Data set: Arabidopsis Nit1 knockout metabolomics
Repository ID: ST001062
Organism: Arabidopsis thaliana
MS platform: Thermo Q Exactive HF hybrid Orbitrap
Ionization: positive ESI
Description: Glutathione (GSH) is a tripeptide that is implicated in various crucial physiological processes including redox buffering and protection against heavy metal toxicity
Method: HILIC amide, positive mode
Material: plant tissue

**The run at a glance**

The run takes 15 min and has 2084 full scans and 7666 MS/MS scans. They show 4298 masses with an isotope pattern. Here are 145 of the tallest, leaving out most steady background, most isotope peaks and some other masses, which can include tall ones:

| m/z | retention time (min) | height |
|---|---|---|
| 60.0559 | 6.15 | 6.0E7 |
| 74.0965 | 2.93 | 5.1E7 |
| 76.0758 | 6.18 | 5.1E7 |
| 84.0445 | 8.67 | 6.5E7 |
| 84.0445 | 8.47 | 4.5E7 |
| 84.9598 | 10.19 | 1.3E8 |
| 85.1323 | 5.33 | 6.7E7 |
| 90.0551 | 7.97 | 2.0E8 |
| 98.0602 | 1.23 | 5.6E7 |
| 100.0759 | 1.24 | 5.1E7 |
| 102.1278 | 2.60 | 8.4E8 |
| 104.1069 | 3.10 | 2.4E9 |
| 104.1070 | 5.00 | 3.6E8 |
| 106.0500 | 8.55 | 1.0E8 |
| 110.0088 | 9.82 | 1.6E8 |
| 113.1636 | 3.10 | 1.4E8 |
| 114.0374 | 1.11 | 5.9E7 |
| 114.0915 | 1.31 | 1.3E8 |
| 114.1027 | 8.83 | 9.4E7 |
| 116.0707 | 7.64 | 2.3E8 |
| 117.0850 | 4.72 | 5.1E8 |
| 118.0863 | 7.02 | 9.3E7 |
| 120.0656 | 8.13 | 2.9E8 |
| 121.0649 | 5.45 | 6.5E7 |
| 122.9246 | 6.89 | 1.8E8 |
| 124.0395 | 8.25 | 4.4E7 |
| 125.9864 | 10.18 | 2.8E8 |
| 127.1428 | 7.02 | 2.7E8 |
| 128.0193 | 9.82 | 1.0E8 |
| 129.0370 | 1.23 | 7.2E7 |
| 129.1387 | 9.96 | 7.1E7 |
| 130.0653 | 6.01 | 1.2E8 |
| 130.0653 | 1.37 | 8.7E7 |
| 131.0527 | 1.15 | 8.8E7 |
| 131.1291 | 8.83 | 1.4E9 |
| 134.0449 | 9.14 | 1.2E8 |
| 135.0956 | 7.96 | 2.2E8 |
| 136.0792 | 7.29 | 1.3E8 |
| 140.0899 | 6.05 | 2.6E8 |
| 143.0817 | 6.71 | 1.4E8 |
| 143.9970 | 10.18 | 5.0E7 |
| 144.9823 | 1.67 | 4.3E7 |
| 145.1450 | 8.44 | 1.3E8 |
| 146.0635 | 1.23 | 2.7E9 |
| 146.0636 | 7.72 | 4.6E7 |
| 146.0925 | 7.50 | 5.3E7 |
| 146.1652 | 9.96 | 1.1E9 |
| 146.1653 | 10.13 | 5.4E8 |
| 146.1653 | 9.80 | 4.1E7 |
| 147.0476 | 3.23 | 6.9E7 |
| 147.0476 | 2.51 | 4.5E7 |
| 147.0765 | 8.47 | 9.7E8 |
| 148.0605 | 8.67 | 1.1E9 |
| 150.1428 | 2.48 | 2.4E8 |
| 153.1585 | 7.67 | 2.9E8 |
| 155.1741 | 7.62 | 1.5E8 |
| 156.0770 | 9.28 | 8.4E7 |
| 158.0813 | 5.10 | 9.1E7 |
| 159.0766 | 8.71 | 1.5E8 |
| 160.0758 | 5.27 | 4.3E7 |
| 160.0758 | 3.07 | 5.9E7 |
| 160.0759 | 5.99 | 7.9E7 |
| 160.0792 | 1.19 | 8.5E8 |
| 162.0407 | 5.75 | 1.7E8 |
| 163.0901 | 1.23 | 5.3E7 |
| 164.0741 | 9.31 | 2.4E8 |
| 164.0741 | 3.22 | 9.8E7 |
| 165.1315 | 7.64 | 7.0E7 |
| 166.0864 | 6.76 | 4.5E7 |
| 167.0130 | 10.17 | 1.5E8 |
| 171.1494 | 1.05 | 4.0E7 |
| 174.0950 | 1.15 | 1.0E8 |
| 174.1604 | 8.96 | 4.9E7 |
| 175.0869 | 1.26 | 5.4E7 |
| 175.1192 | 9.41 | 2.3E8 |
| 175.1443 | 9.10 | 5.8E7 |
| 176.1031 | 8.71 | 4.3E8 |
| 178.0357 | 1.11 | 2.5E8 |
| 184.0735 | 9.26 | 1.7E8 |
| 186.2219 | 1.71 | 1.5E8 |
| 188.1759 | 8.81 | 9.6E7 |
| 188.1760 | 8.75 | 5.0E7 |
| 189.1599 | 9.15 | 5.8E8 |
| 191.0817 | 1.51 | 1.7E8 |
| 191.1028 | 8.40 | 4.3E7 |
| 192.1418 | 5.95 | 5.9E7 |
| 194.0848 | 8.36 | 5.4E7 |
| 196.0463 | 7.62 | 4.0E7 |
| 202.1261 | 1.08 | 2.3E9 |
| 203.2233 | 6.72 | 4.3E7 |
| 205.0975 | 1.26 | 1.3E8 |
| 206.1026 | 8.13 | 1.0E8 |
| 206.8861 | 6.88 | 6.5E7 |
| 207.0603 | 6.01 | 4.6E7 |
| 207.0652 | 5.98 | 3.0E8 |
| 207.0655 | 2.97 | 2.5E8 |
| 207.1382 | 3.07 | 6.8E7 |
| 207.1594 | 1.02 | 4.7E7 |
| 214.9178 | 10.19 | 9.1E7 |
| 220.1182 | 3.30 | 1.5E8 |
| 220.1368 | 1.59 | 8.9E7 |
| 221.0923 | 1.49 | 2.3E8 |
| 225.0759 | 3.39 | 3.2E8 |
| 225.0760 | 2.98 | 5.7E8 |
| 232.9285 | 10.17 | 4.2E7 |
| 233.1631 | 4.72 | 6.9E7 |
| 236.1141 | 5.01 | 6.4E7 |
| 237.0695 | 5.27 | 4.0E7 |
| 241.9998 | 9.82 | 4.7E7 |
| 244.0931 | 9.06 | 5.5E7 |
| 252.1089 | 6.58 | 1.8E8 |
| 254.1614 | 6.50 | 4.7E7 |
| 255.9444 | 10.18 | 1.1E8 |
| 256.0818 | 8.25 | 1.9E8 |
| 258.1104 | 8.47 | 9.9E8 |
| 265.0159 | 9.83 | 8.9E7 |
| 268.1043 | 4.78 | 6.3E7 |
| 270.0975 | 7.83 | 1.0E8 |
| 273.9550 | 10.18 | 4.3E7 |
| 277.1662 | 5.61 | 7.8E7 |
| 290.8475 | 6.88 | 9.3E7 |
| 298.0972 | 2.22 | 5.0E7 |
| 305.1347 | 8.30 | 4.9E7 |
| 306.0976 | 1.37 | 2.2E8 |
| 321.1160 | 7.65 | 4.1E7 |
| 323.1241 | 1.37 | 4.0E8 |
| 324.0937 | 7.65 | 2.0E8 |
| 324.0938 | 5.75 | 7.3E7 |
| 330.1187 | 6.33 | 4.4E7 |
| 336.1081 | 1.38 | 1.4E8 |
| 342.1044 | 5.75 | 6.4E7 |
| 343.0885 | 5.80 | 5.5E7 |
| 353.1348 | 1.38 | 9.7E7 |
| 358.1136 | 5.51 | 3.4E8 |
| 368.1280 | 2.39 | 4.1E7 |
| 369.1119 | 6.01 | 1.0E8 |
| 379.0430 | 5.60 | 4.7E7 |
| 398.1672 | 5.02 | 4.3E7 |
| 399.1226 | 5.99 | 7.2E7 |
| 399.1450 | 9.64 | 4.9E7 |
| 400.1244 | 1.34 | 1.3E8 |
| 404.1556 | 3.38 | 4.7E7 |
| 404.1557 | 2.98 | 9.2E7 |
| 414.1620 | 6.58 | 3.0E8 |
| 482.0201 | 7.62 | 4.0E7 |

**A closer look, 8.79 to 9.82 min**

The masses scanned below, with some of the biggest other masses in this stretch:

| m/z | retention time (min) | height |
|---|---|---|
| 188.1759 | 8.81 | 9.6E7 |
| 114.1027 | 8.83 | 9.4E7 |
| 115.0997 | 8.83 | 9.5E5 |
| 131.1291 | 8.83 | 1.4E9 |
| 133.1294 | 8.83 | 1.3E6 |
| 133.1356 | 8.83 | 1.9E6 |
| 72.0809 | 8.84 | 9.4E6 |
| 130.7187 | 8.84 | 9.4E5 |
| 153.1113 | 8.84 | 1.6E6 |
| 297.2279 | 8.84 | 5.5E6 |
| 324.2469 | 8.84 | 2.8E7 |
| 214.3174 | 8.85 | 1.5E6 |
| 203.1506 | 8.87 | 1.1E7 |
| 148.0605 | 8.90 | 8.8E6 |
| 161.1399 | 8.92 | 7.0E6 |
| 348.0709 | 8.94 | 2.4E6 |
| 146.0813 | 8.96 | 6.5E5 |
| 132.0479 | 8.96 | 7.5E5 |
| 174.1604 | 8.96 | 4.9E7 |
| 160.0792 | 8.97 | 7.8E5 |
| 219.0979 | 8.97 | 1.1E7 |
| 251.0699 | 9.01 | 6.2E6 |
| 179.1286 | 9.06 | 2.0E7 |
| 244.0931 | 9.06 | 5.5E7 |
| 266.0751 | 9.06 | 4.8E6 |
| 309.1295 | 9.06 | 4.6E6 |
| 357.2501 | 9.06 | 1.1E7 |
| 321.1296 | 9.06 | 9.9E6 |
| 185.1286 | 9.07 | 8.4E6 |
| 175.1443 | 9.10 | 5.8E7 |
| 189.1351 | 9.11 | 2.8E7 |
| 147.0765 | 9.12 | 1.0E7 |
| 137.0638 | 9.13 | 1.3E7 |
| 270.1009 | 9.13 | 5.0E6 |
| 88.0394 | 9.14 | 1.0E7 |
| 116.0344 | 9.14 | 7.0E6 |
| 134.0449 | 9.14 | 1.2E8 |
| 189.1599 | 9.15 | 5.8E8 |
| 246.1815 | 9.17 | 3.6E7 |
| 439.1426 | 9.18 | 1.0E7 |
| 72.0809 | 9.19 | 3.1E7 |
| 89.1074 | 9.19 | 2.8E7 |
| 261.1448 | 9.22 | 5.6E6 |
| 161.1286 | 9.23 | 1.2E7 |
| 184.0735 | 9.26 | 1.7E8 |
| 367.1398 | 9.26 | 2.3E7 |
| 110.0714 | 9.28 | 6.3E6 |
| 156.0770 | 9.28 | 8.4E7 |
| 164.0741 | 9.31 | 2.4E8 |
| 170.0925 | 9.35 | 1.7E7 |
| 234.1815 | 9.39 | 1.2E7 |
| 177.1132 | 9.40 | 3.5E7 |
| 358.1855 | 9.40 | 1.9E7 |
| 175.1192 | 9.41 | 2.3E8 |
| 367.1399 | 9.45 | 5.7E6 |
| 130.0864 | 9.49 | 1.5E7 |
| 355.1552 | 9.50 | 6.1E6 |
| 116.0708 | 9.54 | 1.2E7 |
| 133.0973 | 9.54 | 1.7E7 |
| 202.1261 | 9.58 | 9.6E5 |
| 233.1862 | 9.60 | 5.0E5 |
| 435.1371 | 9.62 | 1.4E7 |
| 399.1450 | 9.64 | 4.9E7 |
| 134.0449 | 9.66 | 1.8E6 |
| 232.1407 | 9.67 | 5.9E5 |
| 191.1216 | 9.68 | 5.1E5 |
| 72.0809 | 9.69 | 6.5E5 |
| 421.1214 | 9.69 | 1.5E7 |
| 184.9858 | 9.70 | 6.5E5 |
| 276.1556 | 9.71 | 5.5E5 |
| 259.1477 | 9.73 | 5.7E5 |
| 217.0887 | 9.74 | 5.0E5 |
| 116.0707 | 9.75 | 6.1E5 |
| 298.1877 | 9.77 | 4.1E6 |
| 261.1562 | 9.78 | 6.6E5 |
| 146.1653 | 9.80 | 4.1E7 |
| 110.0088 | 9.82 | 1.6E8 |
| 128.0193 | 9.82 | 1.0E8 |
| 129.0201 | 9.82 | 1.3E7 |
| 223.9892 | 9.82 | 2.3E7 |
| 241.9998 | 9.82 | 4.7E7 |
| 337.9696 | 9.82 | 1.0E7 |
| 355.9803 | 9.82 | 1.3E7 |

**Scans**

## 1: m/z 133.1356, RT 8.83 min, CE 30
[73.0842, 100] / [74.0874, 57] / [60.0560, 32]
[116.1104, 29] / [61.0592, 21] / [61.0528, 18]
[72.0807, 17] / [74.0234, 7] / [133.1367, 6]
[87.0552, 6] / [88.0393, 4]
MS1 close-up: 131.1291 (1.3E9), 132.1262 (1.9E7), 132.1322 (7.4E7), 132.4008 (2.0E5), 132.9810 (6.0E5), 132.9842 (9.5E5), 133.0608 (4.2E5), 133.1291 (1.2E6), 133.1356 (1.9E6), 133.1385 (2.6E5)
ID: No confident match or formula. The spectrum may be mixed.

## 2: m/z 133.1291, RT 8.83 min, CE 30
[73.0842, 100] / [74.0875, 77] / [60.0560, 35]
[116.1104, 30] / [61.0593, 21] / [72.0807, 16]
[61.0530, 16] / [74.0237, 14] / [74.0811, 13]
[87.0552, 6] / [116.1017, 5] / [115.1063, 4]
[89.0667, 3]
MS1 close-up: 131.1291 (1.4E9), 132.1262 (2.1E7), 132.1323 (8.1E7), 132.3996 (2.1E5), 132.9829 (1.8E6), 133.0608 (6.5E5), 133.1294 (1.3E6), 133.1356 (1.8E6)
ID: Unassigned. The spectrum may be mixed.

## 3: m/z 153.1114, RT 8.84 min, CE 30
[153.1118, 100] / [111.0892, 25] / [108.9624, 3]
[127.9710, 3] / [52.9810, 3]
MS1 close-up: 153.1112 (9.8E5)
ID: Tentative composition C5H14N4Na+. Confidence 0.54.
Ranked candidates for C5H14N4 [M+Na]+: Agmatine, N=C(N)NCCCCN: 0.30; other: 0.70
Peaks: 153.1118: precursor; 111.0892: C4H12N2Na+ (loss of CH2N2)

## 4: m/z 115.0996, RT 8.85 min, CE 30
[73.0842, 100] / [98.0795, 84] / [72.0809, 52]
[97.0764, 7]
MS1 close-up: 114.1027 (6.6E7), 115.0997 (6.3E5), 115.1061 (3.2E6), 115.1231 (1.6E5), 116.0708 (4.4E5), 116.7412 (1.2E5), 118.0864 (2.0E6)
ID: By mass alone: 72.0809 C4H10N+. The spectrum may be mixed.

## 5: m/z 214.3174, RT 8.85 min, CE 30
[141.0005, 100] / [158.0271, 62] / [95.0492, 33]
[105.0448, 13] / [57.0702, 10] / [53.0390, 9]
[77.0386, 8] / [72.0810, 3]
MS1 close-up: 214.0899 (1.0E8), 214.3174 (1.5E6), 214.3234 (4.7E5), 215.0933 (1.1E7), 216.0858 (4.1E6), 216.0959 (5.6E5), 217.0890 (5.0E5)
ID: Unknown. The spectrum may be mixed.

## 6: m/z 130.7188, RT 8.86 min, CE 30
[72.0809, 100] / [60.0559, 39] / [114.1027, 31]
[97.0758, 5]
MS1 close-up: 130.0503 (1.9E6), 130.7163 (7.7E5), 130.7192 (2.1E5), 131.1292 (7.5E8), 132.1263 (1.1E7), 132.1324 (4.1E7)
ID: Unassigned. The spectrum may be mixed.

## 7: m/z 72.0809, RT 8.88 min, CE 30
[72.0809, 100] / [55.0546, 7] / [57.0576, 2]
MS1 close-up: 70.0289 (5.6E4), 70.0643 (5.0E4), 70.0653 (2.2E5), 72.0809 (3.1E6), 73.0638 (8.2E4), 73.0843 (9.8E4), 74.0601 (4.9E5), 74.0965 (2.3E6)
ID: Composition C4H10N+; not identified further. Possibly formed in the source. Confidence 1.00.
Peaks: 72.0809: precursor; 55.0546: C4H7+ (loss of NH3)

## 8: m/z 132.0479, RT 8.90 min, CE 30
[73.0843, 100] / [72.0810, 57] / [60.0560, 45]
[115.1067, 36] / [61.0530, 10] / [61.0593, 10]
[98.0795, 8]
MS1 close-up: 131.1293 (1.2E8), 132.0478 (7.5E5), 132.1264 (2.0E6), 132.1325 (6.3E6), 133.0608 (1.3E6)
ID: Tentative composition C5H10NOS+. Much of the strong signal is not assigned to this ion. The spectrum may be mixed.

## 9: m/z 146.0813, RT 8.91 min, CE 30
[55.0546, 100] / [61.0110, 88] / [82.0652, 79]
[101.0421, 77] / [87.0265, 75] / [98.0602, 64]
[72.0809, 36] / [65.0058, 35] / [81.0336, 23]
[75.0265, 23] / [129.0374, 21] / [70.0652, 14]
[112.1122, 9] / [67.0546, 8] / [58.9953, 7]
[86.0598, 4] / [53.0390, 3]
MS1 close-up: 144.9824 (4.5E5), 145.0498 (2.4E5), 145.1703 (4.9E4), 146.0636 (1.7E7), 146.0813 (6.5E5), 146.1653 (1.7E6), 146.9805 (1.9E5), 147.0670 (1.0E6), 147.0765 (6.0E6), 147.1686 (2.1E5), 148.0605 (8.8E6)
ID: Tentatively N-Isobutyrylglycine, CC(C)C(=O)NCC(=O)O or a related isomer (C6H11NO3, [M+H]+). The spectrum may be mixed.

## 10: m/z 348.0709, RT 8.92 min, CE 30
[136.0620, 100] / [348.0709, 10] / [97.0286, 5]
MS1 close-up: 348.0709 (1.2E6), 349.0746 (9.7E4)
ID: Likely adenosine 5'-monophosphate, Nc1ncnc2c1ncn2C1OC(COP(=O)(O)O)C(O)C1O or a close isomer (C10H14N5O7P, [M+H]+). Confidence 0.80.
Ranked candidates for C10H14N5O7P [M+H]+: adenosine 5'-monophosphate, Nc1ncnc2c1ncn2C1OC(COP(=O)(O)O)C(O)C1O: 0.48; 2'-Adenylic acid, Nc1ncnc2c1ncn2C1OC(CO)C(O)C1OP(=O)(O)O: 0.06; 3'-AMP, Nc1ncnc2c1ncn2C1OC(CO)C(OP(=O)(O)O)C1O: 0.04; other: 0.42
Peaks: 348.0709: precursor; 136.0620: C5H6N5+; 97.0286: C5H5O2+

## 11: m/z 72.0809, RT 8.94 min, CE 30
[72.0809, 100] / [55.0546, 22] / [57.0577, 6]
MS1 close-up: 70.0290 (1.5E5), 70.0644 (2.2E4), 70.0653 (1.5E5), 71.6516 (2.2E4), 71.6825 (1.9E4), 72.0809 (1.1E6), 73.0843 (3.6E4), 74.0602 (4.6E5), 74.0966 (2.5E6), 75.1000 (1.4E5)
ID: Composition C4H10N+; not identified further. Confidence 1.00.
Peaks: 72.0809: precursor; 55.0546: C4H7+ (loss of NH3)

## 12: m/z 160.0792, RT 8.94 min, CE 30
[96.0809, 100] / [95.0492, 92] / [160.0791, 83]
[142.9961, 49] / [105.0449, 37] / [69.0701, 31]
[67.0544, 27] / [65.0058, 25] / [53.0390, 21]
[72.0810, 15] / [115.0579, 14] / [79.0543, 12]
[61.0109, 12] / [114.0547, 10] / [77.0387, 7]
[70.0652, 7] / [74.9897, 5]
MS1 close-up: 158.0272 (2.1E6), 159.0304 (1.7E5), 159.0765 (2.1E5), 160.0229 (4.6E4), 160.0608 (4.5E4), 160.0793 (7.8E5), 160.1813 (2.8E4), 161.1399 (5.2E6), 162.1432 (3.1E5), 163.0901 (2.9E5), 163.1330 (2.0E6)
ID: [M+H]+ of C7H13NOS; best candidate, uncertain: 6-methylsulfinylhexanenitrile, C[S+]([O-])CCCCCC#N. Confidence 0.52.
Ranked candidates for C7H13NOS [M+H]+: 6-methylsulfinylhexanenitrile, C[S+]([O-])CCCCCC#N: 0.52; 6-(methylthio)hexanenitrile oxide, CSCCCCCC#[N+][O-]: 0.07; other: 0.41
Peaks: 160.0791: precursor; 115.0579: C6H11S+ (loss of CH3NO); 96.0809: C6H10N+ (loss of CH4OS); 95.0492: C6H7O+; 79.0543: C6H7+; 77.0387: C6H5+; 74.9897: C2H3OS+ (loss of C5H11N); 72.0810: C4H10N+ (loss of C3H4OS); 70.0652: C4H8N+ (loss of C3H6OS); 69.0701: C5H9+ (loss of C2H5NOS); 67.0544: C5H7+ (loss of C2H7NOS); 65.0058: CH5OS+ (loss of C6H9N); 61.0109: C2H5S+ (loss of C5H9NO); 53.0390: C4H5+

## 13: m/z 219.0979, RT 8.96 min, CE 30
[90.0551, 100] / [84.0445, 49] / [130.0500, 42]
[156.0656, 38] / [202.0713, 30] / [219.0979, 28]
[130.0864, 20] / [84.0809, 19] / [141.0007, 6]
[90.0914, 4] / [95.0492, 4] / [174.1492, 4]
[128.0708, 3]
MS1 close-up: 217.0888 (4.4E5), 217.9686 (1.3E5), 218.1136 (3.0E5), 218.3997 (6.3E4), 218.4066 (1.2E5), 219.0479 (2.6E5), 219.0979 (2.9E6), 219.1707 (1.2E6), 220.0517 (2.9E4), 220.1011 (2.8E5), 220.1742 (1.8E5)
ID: [M+H]+ of C8H14N2O5, probably gamma-glutamyl-beta-alanine, NC(CCC(=O)NCCC(=O)O)C(=O)O. Confidence 0.77. Class: Carboxylic acids and derivatives.
Ranked candidates for C8H14N2O5 [M+H]+: gamma-glutamyl-beta-alanine, NC(CCC(=O)NCCC(=O)O)C(=O)O: 0.77; CC(NC(=O)CCC(N)C(=O)O)C(=O)O: 0.04; other: 0.19
Peaks: 219.0979: precursor; 202.0713: C8H12NO5+ (loss of NH3); 156.0656: C7H10NO3+ (loss of CH5NO2); 130.0864: C6H12NO2+ (loss of C2H3NO3); 130.0500: C5H8NO3+ (loss of C3H7NO2); 90.0914: C4H12NO+; 90.0551: C3H8NO2+; 84.0809: C5H10N+; 84.0445: C4H6NO+

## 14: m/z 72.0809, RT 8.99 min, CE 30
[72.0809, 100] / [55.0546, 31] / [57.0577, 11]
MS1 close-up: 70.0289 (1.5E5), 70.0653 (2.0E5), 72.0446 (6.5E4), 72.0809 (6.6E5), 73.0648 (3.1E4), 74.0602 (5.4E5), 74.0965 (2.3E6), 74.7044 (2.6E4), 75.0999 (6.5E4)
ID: Composition C4H10N+; not identified further. Possibly formed in the source. Confidence 1.00.
Peaks: 72.0809: precursor; 55.0546: C4H7+ (loss of NH3)

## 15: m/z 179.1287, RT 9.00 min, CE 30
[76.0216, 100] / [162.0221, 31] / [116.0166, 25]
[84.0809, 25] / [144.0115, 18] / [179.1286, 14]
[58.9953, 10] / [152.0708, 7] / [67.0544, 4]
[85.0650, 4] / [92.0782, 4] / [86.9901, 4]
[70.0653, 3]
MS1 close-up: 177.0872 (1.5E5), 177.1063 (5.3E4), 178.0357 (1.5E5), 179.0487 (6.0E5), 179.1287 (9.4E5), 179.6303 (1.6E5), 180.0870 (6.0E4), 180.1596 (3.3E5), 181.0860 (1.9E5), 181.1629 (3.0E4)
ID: Likely multiply charged ion. Another ion of the same compound would help confirm this. Confidence 0.90.

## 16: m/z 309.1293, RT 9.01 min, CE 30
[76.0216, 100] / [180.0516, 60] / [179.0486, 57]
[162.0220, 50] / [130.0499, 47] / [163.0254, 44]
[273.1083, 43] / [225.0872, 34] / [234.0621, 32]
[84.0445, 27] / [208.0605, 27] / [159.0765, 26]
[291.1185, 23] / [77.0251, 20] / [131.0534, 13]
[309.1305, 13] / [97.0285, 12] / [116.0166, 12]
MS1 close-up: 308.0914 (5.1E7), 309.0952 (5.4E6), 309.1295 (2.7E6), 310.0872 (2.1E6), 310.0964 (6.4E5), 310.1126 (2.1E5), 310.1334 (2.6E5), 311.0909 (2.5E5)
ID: Composition C11H21N2O8+; not identified further. The spectrum may be mixed.

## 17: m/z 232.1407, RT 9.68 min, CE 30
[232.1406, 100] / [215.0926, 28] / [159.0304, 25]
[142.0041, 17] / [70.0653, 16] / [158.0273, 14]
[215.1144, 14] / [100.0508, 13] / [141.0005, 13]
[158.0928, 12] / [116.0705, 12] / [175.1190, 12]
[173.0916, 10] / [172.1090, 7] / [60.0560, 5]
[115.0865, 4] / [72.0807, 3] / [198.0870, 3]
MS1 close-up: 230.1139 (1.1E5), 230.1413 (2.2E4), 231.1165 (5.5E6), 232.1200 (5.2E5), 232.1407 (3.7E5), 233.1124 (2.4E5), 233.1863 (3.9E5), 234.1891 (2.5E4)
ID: Likely formula C8H17N5O3 ([M+H]+, ion C8H18N5O3+). Confidence 0.98. Class: Carboxylic acids and derivatives. The spectrum may be mixed.
Ranked candidates for C8H17N5O3 [M+H]+: Arginylglycine, N=C(N)NCCCC(N)C(=O)NCC(=O)O: 0.24; Gly-Arg, N=C(N)NCCCC(NC(=O)CN)C(=O)O: 0.09; other: 0.67
Peaks: 232.1406: precursor; 215.1144: C8H15N4O3+ (loss of NH3); 175.1190: C6H15N4O2+ (loss of C2H3NO); 173.0916: C7H13N2O3+ (loss of CH5N3); 172.1090: C7H14N3O2+ (loss of CH4N2O); 158.0928: C6H12N3O2+ (loss of C2H6N2O); 116.0705: C5H10NO2+; 115.0865: C5H11N2O+; 100.0508: C3H6N3O+; 72.0807: C4H10N+; 70.0653: C4H8N+

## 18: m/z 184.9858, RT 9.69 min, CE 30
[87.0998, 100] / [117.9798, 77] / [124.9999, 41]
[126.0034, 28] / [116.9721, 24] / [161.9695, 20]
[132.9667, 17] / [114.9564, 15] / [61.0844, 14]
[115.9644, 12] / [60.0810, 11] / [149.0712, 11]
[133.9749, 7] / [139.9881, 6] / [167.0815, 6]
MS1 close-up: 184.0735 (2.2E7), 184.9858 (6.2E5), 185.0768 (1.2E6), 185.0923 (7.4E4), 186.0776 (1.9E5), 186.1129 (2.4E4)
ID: No confident match or formula. The spectrum may be mixed.

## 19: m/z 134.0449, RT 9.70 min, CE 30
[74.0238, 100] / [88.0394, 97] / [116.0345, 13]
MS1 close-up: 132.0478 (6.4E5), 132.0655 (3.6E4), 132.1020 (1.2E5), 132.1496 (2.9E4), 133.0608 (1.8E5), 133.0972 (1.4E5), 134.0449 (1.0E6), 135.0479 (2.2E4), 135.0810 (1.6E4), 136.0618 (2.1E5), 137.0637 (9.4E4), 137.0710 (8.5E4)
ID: [M+H]+ of C4H7NO4: Aspartic acid, NC(CC(=O)O)C(=O)O. Confidence 0.97. Class: Carboxylic acids and derivatives.
Ranked candidates for C4H7NO4 [M+H]+: Aspartic acid, NC(CC(=O)O)C(=O)O: 0.97; other: 0.03
Peaks: 116.0345: C4H6NO3+ (loss of H2O); 88.0394: C3H6NO2+ (loss of CH2O2); 74.0238: C2H4NO2+ (loss of C2H4O2)

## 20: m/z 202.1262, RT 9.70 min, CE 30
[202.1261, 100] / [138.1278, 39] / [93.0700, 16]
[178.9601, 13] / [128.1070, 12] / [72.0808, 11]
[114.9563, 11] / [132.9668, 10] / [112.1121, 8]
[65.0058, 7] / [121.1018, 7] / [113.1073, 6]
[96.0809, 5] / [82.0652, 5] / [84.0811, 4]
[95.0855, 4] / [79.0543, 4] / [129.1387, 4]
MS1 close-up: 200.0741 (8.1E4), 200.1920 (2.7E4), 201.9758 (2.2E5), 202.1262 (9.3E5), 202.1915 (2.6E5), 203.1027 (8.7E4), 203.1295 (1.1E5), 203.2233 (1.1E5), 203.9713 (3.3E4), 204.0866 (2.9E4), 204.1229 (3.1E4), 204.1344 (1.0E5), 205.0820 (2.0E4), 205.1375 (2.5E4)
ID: [M+H]+ of C10H19NOS, probably 9-methanesulfinylnonanenitrile, C[S+]([O-])CCCCCCCCC#N. Confidence 0.72. Class: Sulfoxides.
Ranked candidates for C10H19NOS [M+H]+: 9-methanesulfinylnonanenitrile, C[S+]([O-])CCCCCCCCC#N: 0.72; other: 0.28
Peaks: 202.1261: precursor; 138.1278: C9H16N+ (*CCCCCCCCC#N); 128.1070: C7H14NO+ (loss of C3H6S); 121.1018: C9H13+; 112.1121: C7H14N+ (*CCCCCCC#N); 96.0809: C6H10N+ (*CCCCCC#N); 95.0855: C7H11+; 93.0700: C7H9+; 84.0811: C5H10N+ (*CCCCC#N); 82.0652: C5H8N+ (*CCCCC#N); 79.0543: C6H7+; 72.0808: C4H10N+; 65.0058: CH5OS+

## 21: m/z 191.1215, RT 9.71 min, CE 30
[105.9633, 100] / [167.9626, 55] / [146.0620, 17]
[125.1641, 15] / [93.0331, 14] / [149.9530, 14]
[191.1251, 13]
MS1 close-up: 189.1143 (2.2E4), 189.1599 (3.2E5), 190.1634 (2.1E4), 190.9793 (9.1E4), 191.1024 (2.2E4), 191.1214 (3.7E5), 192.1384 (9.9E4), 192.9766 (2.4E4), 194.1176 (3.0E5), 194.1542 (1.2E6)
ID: Likely inorganic or metal-containing ion. A better scan would help confirm this. Confidence 0.78.

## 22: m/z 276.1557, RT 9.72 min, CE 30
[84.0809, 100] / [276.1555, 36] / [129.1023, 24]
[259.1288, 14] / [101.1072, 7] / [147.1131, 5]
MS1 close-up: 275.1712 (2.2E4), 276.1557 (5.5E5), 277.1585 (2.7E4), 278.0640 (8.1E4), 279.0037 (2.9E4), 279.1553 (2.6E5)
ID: Tentatively lysylglutamic acid, NCCCCC(N)C(=O)NC(CCC(=O)O)C(=O)O or a related isomer (C11H21N3O5, [M+H]+). Confidence 0.53. Class: Carboxylic acids and derivatives.
Peaks: 276.1555: precursor; 259.1288: C11H19N2O5+ (loss of NH3); 147.1131: C6H15N2O2+; 129.1023: C6H13N2O+; 101.1072: C5H13N2+; 84.0809: C5H10N+

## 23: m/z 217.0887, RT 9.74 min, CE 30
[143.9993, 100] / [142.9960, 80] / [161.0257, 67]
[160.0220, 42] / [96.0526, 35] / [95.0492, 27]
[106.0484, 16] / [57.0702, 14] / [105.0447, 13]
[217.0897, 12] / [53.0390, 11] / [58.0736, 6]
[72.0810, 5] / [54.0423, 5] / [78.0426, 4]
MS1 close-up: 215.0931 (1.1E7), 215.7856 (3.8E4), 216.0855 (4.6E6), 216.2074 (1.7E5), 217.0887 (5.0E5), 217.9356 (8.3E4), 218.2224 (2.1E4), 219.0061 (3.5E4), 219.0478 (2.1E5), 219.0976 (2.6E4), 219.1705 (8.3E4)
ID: Reads as magnesium adduct ion (MgC4H16N3O4Na+). Confidence 0.55.

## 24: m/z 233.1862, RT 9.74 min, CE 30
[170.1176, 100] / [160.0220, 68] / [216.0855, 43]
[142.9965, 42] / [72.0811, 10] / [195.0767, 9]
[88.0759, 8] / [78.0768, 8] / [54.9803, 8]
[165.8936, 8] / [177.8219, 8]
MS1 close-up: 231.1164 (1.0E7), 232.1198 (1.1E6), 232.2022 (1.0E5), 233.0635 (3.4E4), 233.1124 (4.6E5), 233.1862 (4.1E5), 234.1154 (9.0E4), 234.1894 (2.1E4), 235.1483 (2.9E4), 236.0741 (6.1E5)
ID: Tentative composition C11H25N2O3+. Much of the strong signal is not assigned to this ion. The spectrum may be mixed.

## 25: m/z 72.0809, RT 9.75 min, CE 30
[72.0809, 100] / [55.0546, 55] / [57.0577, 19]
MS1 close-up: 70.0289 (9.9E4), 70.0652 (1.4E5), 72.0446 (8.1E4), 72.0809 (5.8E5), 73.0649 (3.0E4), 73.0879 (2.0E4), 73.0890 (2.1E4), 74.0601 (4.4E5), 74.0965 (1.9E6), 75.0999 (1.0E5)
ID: Composition C4H10N+; not identified further. Possibly formed in the source. Confidence 1.00.
Peaks: 72.0809: precursor; 55.0546: C4H7+ (loss of NH3)

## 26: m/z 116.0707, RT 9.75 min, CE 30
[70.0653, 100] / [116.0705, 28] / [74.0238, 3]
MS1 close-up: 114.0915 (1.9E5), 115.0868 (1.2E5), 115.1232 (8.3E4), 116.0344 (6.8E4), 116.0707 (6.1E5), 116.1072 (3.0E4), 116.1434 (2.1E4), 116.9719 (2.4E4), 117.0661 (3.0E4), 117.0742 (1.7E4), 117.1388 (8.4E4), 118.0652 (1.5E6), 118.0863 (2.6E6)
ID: Composition C5H10NO2+; not identified further. Confidence 1.00. Class: Carboxylic acids and derivatives. Possibly formed in the source.
Peaks: 116.0705: precursor; 70.0653: C4H8N+ (loss of CH2O2)

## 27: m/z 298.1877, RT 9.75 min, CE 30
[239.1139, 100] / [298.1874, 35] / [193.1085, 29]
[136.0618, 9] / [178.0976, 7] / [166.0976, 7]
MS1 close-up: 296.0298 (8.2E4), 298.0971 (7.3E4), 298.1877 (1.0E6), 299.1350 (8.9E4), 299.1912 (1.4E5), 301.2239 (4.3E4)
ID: Tentative composition C13H24N5O3+. Confidence 0.76. Class: Carboxylic acids and derivatives.
Ranked candidates for C13H24N5O3 [M]+: Diphthamide, C[N+](C)(C)C(CCc1nc(CC(N)C(=O)O)c[nH]1)C(N)=O: 0.26; other: 0.74
Peaks: 298.1874: precursor; 239.1139: C10H15N4O3+ (loss of C3H9N); 193.1085: C9H13N4O+; 178.0976: C9H12N3O+; 166.0976: C8H12N3O+; 136.0618: C5H6N5+

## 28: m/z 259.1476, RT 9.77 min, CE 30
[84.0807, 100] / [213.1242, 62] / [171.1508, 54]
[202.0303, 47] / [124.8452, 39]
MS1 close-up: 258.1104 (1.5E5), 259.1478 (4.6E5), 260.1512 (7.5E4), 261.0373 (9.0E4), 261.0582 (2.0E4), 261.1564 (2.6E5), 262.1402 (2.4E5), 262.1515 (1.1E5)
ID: Tentative composition C12H23N2O2S+. A better scan would help confirm this.

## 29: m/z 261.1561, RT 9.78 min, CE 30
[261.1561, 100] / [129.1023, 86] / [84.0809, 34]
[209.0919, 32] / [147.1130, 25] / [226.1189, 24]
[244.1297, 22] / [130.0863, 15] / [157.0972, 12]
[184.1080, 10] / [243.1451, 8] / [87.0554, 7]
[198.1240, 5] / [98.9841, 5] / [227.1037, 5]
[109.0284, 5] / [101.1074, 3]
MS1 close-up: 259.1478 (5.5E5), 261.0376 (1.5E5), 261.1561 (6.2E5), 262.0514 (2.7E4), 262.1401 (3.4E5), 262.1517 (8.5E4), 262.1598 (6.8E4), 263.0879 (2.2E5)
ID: Tentatively Asparaginyl-Lysine, NCCCCC(NC(=O)C(N)CC(N)=O)C(=O)O or a related isomer (C10H20N4O4, [M+H]+). Confidence 0.62. Class: Carboxylic acids and derivatives.
Peaks: 261.1561: precursor; 244.1297: C10H18N3O4+ (loss of NH3); 243.1451: C10H19N4O3+ (loss of H2O); 226.1189: C10H16N3O3+ (loss of H2O + NH3); 198.1240: C9H16N3O2+ (loss of CH5NO2); 184.1080: C8H14N3O2+ (loss of C2H7NO2); 157.0972: C7H13N2O2+; 147.1130: C6H15N2O2+; 130.0863: C6H12NO2+; 129.1023: C6H13N2O+; 109.0284: C6H5O2+; 87.0554: C3H7N2O+; 84.0809: C5H10N+

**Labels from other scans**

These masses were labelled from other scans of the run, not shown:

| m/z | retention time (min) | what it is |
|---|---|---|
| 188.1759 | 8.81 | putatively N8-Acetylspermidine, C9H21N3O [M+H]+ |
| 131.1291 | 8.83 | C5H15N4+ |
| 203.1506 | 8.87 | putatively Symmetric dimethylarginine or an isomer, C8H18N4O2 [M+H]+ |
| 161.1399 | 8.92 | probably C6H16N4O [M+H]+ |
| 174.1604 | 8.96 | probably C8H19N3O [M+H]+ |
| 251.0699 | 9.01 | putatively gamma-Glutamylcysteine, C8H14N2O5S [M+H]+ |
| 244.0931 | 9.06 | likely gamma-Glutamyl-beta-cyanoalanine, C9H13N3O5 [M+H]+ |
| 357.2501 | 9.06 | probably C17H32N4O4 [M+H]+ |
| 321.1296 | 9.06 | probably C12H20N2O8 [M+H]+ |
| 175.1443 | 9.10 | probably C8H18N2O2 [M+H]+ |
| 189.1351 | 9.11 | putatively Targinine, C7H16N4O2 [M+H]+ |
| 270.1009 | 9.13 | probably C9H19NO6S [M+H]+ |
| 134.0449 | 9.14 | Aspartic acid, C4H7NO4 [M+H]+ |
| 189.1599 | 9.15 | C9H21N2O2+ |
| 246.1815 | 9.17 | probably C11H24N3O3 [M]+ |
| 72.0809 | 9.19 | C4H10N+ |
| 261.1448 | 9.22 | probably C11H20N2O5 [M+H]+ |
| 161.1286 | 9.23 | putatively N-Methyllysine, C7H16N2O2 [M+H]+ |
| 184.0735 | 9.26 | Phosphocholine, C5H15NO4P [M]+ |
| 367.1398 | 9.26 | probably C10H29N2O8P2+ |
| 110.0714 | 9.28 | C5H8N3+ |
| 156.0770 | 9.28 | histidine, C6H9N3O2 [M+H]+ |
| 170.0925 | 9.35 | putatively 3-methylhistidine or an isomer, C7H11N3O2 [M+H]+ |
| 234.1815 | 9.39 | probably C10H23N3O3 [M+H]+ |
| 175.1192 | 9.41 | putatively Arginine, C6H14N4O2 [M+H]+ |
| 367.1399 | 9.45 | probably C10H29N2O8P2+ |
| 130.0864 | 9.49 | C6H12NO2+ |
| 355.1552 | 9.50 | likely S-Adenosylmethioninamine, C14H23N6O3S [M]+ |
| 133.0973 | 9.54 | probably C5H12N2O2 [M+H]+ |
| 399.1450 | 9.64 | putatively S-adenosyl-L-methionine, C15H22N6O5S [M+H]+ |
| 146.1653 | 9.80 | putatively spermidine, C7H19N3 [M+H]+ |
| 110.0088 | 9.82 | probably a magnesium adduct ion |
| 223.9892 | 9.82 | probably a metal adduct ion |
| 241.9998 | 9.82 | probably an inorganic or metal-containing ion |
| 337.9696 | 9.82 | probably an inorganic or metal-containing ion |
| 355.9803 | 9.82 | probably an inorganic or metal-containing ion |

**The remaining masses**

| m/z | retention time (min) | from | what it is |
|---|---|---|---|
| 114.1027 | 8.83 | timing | probably [M+H-NH3]+ of the molecule that gives 131.1291 (C5H14N4) |
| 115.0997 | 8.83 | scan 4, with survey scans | probably an isotope peak of 114.1027 |
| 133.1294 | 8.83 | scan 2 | no label |
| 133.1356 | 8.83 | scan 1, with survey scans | probably an isotope peak of 131.1291 |
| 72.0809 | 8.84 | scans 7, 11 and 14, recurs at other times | C4H10N+ (perhaps background, or a peak's tail) |
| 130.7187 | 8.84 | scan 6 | no label |
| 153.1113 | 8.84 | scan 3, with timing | probably [M+Na]+ of the molecule that gives 131.1291 (C5H14N4) |
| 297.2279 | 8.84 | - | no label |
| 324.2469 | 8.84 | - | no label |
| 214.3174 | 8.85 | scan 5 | no label |
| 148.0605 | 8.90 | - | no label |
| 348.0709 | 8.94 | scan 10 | likely adenosine 5'-monophosphate or an isomer, C10H14N5O7P [M+H]+ |
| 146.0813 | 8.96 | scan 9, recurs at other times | tentatively N-Isobutyrylglycine or an isomer, C6H11NO3 [M+H]+ (the spectrum may be mixed) (perhaps background, or a peak's tail) |
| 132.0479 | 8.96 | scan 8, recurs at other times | tentatively C5H10NOS+ (the spectrum may be mixed) (perhaps background, or a peak's tail) |
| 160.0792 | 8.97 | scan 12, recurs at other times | tentatively 6-methylsulfinylhexanenitrile, C7H13NOS [M+H]+ (perhaps background, or a peak's tail) |
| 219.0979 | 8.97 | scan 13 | likely gamma-glutamyl-beta-alanine, C8H14N2O5 [M+H]+ |
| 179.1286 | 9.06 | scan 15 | probably a multiply charged ion |
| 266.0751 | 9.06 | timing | probably [M+Na]+ of the molecule that gives 244.0931 (likely gamma-Glutamyl-beta-cyanoalanine) |
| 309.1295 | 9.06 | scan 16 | probably C11H21N2O8+ (the spectrum may be mixed) |
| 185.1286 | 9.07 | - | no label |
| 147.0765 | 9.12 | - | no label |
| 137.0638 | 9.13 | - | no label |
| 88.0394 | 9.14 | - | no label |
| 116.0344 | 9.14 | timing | probably [M+H-H2O]+ of the molecule that gives 134.0449 (Aspartic acid) |
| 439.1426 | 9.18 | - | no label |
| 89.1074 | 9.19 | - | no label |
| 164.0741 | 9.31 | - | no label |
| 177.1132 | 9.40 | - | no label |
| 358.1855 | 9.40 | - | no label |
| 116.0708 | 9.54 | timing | probably [M+H-NH3]+ of the molecule that gives 133.0973 (C5H12N2O2) |
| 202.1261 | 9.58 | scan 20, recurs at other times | likely 9-methanesulfinylnonanenitrile, C10H19NOS [M+H]+ (perhaps background, or a peak's tail) |
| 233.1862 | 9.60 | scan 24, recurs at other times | tentatively C11H25N2O3+ (the spectrum may be mixed) (perhaps background, or a peak's tail) |
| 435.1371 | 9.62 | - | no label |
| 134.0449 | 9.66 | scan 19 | Aspartic acid, C4H7NO4 [M+H]+ |
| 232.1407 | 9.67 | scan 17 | probably C8H17N5O3 [M+H]+ (the spectrum may be mixed) |
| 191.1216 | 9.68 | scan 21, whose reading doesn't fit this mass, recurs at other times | no label (perhaps background, or a peak's tail) |
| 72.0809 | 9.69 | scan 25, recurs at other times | C4H10N+ (perhaps background, or a peak's tail) |
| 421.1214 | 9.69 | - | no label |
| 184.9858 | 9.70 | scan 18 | no label |
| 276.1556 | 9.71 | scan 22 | tentatively lysylglutamic acid or an isomer, C11H21N3O5 [M+H]+ |
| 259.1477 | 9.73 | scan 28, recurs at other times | tentatively C12H23N2O2S+ (perhaps background, or a peak's tail) |
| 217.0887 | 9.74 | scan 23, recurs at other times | probably a magnesium adduct ion (perhaps background, or a peak's tail) |
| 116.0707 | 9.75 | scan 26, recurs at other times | C5H10NO2+ (perhaps background, or a peak's tail) |
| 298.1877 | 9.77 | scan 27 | tentatively C13H24N5O3+ |
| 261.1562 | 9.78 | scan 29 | tentatively Asparaginyl-Lysine or an isomer, C10H20N4O4 [M+H]+ |
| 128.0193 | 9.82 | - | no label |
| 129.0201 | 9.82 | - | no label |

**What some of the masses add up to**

- At 8.83 min, 3 masses probably come from one molecule, C5H14N4: 131.1291 [M+H]+, 153.1113 [M+Na]+ and 114.1027 [M+H-NH3]+.
- At 9.06 min, 2 masses probably come from one molecule, likely gamma-Glutamyl-beta-cyanoalanine (C9H13N3O5): 244.0931 [M+H]+ and 266.0751 [M+Na]+.
- At 9.14 min, 2 masses probably come from one molecule, Aspartic acid (C4H7NO4): 134.0449 [M+H]+ and 116.0344 [M+H-H2O]+.
- At 9.54 min, 2 masses probably come from one molecule, C5H12N2O2: 133.0973 [M+H]+ and 116.0708 [M+H-NH3]+.